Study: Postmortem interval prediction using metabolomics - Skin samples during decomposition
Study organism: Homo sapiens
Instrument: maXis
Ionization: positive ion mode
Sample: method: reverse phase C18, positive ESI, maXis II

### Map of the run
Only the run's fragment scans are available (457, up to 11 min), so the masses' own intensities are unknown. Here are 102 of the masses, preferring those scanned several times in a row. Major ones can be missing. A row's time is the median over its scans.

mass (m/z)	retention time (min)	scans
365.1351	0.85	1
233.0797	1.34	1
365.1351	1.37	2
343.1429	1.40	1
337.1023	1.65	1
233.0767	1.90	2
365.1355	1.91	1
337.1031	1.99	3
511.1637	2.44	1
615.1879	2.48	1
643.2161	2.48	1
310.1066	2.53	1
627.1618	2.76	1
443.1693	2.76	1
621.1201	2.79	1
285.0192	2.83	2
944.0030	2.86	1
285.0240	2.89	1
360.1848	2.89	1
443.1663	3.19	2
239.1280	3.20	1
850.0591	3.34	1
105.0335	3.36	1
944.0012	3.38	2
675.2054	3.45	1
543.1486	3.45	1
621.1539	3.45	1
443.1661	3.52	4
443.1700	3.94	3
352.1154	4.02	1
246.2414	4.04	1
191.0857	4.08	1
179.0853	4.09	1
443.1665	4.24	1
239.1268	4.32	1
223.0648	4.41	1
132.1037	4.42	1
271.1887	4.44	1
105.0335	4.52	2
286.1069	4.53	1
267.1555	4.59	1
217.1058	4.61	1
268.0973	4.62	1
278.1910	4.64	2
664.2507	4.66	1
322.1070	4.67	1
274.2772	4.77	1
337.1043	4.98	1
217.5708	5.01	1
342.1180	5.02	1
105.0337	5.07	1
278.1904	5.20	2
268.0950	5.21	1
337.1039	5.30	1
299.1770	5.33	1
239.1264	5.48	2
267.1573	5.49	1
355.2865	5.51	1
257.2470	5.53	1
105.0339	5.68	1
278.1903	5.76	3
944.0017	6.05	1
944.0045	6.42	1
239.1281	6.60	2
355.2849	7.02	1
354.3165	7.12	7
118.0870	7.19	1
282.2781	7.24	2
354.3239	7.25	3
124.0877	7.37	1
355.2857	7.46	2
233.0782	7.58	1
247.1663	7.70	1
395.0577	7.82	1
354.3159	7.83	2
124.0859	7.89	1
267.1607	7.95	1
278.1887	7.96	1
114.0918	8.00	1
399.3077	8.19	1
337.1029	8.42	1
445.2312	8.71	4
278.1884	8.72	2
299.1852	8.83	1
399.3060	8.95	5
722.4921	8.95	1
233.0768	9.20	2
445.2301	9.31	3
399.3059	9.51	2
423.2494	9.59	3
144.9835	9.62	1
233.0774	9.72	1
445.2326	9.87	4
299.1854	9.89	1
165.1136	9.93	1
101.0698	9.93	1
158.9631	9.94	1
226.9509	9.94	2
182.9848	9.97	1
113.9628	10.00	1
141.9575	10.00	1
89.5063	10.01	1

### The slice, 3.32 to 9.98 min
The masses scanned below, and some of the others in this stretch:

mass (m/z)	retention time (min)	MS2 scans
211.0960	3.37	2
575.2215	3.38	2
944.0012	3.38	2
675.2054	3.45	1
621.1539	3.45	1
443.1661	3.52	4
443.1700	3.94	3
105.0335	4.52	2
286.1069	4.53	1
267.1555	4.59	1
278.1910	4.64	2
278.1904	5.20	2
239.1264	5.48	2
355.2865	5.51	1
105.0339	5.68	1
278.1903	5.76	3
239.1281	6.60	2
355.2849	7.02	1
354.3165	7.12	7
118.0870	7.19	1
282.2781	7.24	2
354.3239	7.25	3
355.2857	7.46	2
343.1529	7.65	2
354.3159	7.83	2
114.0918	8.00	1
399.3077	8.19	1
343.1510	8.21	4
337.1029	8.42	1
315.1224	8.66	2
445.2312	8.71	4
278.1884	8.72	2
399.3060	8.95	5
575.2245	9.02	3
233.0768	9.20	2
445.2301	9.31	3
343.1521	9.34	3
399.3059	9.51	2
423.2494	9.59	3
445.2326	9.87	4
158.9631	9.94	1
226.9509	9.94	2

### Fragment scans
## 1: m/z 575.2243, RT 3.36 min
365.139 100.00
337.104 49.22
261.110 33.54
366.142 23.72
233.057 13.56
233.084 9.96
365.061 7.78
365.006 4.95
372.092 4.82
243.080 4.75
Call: Likely formula C31H36O9 ([M+Na]+, ion C31H36NaO9+). A better scan would help confirm this. Confidence 0.74.
Peaks:
- 365.061 C18H14NaO7+

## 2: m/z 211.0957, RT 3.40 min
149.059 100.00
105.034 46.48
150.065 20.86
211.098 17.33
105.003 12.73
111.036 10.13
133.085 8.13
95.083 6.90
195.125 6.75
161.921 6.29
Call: Likely 2-(2-Hydroxyethoxy)ethyl benzoate, O=C(OCCOCCO)c1ccccc1 (C11H14O4, [M+H]+). Confidence 0.77. Likely class: Benzene and substituted derivatives. A better scan would help confirm this.
Peaks:
- 105.034 C7H5O+ benzoyl
- 149.059 C9H9O2+ (*CCOC(=O)c1ccccc1)
- 211.098 C11H15O4+ precursor
Candidates for C11H14O4 [M+H]+, with the chance of each:
- 2-(2-Hydroxyethoxy)ethyl benzoate, O=C(OCCOCCO)c1ccccc1: 0.77
- something else: 0.23

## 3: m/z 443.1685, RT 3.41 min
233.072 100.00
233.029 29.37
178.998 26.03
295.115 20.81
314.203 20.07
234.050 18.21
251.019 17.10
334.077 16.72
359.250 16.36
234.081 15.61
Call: Tentative composition C22H28NaO8+. A better scan would help confirm this. Some main peaks are unassigned, so the spectrum may be mixed.

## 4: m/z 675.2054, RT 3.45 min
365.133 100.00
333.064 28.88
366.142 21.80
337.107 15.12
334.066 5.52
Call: Ranked ion formulas (unconfirmed): C29H39O18+, score 0.16. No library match.

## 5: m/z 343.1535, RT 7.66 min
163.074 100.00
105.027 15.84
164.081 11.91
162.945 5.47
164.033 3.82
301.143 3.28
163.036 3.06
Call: [M+H]+ of C20H22O5; best candidate, uncertain: Di(propylene glycol) dibenzoate, CC(COCC(C)OC(=O)c1ccccc1)OC(=O)c1ccccc1. A better scan would help confirm this. Confidence 0.59.
Peaks:
- 163.074 C10H11O2+
Candidates for C20H22O5 [M+H]+, with the chance of each:
- Di(propylene glycol) dibenzoate, CC(COCC(C)OC(=O)c1ccccc1)OC(=O)c1ccccc1: 0.59
- 2-(2-benzoyloxypropoxy)propyl benzoate, CC(COC(=O)c1ccccc1)OCC(C)OC(=O)c1ccccc1: 0.07
- 3-(3-benzoyloxypropoxy)propyl benzoate, O=C(OCCCOCCCOC(=O)c1ccccc1)c1ccccc1: 0.07
- something else: 0.27

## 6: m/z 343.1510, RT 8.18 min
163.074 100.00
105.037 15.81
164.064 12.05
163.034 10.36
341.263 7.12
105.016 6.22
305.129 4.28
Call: Likely Di(propylene glycol) dibenzoate, CC(COCC(C)OC(=O)c1ccccc1)OC(=O)c1ccccc1 (C20H22O5, [M+H]+). Confidence 0.76.
Peaks:
- 105.016 C3H5O4+
- 163.074 C10H11O2+ (*CC(C)OC(=O)c1ccccc1)
Candidates for C20H22O5 [M+H]+, with the chance of each:
- Di(propylene glycol) dibenzoate, CC(COCC(C)OC(=O)c1ccccc1)OC(=O)c1ccccc1: 0.76
- something else: 0.24

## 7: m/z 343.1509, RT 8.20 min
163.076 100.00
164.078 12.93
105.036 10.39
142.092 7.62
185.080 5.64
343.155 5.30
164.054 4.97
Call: [M+H]+ of C20H22O5; a weak lead is Di(propylene glycol) dibenzoate, CC(COCC(C)OC(=O)c1ccccc1)OC(=O)c1ccccc1 or something close to it. A better scan would help confirm this. Confidence 0.68.
Peaks:
- 163.076 C10H11O2+
- 185.080 C9H13O4+
- 343.155 C20H23O5+ precursor
Candidates for C20H22O5 [M+H]+, with the chance of each:
- Di(propylene glycol) dibenzoate, CC(COCC(C)OC(=O)c1ccccc1)OC(=O)c1ccccc1: 0.35
- 2-(2-benzoyloxypropoxy)propyl benzoate, CC(COC(=O)c1ccccc1)OCC(C)OC(=O)c1ccccc1: 0.04
- 3-(3-benzoyloxypropoxy)propyl benzoate, O=C(OCCCOCCCOC(=O)c1ccccc1)c1ccccc1: 0.04
- something else: 0.57

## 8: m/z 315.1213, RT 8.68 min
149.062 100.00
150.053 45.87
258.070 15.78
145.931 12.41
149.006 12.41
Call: Tentative composition C18H19O5+. Some main peaks are unassigned, so the spectrum may be mixed.

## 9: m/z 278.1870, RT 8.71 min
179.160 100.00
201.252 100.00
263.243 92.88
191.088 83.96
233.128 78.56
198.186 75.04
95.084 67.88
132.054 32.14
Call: Tentative composition C20H24N+. A better scan would help confirm this.

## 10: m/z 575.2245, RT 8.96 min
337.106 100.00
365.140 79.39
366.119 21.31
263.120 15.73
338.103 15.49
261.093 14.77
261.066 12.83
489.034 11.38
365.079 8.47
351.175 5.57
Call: Likely formula C31H36O9 ([M+Na]+, ion C31H36NaO9+). A better scan would help confirm this. Confidence 0.74.

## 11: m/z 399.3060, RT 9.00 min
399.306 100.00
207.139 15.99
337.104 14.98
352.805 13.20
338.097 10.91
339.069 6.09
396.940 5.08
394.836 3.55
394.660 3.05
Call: Tentative composition C28H40Na+. Another ion of the same compound would help confirm this.

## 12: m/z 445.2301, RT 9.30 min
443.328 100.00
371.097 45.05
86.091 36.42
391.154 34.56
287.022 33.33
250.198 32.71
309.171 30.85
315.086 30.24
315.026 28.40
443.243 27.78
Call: Tentative composition C20H39NaO7P+. A better scan would help confirm this.

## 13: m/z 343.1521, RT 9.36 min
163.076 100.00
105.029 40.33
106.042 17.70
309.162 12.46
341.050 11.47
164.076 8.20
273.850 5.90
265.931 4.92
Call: Likely Di(propylene glycol) dibenzoate, CC(COCC(C)OC(=O)c1ccccc1)OC(=O)c1ccccc1 (C20H22O5, [M+H]+). A better scan would help confirm this. Confidence 0.75.
Peaks:
- 163.076 C10H11O2+ (*CC(C)OC(=O)c1ccccc1)
Candidates for C20H22O5 [M+H]+, with the chance of each:
- Di(propylene glycol) dibenzoate, CC(COCC(C)OC(=O)c1ccccc1)OC(=O)c1ccccc1: 0.75
- 3-(3-benzoyloxypropoxy)propyl benzoate, O=C(OCCCOCCCOC(=O)c1ccccc1)c1ccccc1: 0.06
- 2-(2-benzoyloxypropoxy)propyl benzoate, CC(COC(=O)c1ccccc1)OCC(C)OC(=O)c1ccccc1: 0.05
- something else: 0.14

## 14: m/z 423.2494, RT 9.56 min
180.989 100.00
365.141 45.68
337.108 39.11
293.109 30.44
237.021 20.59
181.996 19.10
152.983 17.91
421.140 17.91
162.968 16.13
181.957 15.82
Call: Likely formula C20H39O7P ([M+H]+, ion C20H40O7P+). Some main peaks are unassigned, so the spectrum may be mixed.

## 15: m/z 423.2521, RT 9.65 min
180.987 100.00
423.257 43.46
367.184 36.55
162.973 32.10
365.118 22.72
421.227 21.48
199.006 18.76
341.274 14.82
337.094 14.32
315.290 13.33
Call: Tentative composition C20H40O7P+. A better scan would help confirm this. Some main peaks are unassigned, so the spectrum may be mixed.

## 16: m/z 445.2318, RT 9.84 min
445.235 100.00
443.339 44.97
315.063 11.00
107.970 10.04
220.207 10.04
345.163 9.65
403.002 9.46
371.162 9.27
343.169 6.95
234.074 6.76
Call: Tentative composition C20H39NaO7P+. A better scan would help confirm this.

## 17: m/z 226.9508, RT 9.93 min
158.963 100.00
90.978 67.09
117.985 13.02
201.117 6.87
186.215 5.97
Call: Likely salt cluster ion. A better scan would help confirm this. Confidence 0.95.

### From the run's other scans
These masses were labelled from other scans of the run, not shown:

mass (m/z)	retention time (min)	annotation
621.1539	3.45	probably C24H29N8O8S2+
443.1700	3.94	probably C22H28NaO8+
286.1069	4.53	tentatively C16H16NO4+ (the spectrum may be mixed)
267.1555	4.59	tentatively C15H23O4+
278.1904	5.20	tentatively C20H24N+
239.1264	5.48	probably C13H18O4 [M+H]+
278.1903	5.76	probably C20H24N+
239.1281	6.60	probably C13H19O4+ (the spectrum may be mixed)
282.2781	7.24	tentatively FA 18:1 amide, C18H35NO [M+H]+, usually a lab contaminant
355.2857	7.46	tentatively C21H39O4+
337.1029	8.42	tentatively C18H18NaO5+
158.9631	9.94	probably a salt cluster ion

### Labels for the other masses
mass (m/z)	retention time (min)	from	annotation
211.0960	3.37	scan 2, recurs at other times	likely 2-(2-Hydroxyethoxy)ethyl benzoate, C11H14O4 [M+H]+, usually a lab contaminant (perhaps background, or a peak's tail)
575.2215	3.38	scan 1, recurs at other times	probably C31H36O9 [M+Na]+ (perhaps background, or a peak's tail)
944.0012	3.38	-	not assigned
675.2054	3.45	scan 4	not assigned
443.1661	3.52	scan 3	tentatively C22H28NaO8+ (the spectrum may be mixed)
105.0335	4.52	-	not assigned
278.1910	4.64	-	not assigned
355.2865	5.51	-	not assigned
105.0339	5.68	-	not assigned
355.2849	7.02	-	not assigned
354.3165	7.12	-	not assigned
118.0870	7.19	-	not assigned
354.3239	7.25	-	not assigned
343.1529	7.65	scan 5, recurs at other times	tentatively Di(propylene glycol) dibenzoate, C20H22O5 [M+H]+, usually a lab contaminant (perhaps background, or a peak's tail)
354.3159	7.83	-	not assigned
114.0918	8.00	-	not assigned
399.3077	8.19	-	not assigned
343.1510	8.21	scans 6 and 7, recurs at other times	likely Di(propylene glycol) dibenzoate, C20H22O5 [M+H]+, usually a lab contaminant (perhaps background, or a peak's tail)
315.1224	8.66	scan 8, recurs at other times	tentatively C18H19O5+ (the spectrum may be mixed) (perhaps background, or a peak's tail)
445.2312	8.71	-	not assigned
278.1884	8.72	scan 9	tentatively C20H24N+
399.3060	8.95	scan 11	tentatively C28H40Na+
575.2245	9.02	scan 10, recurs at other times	probably C31H36O9 [M+Na]+ (perhaps background, or a peak's tail)
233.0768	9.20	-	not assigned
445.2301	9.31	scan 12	tentatively C20H39NaO7P+
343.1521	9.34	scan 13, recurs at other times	likely Di(propylene glycol) dibenzoate, C20H22O5 [M+H]+, usually a lab contaminant (perhaps background, or a peak's tail)
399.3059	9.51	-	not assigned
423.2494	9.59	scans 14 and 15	probably C20H39O7P [M+H]+ (the spectrum may be mixed)
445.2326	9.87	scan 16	tentatively C20H39NaO7P+
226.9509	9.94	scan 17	probably a salt cluster ion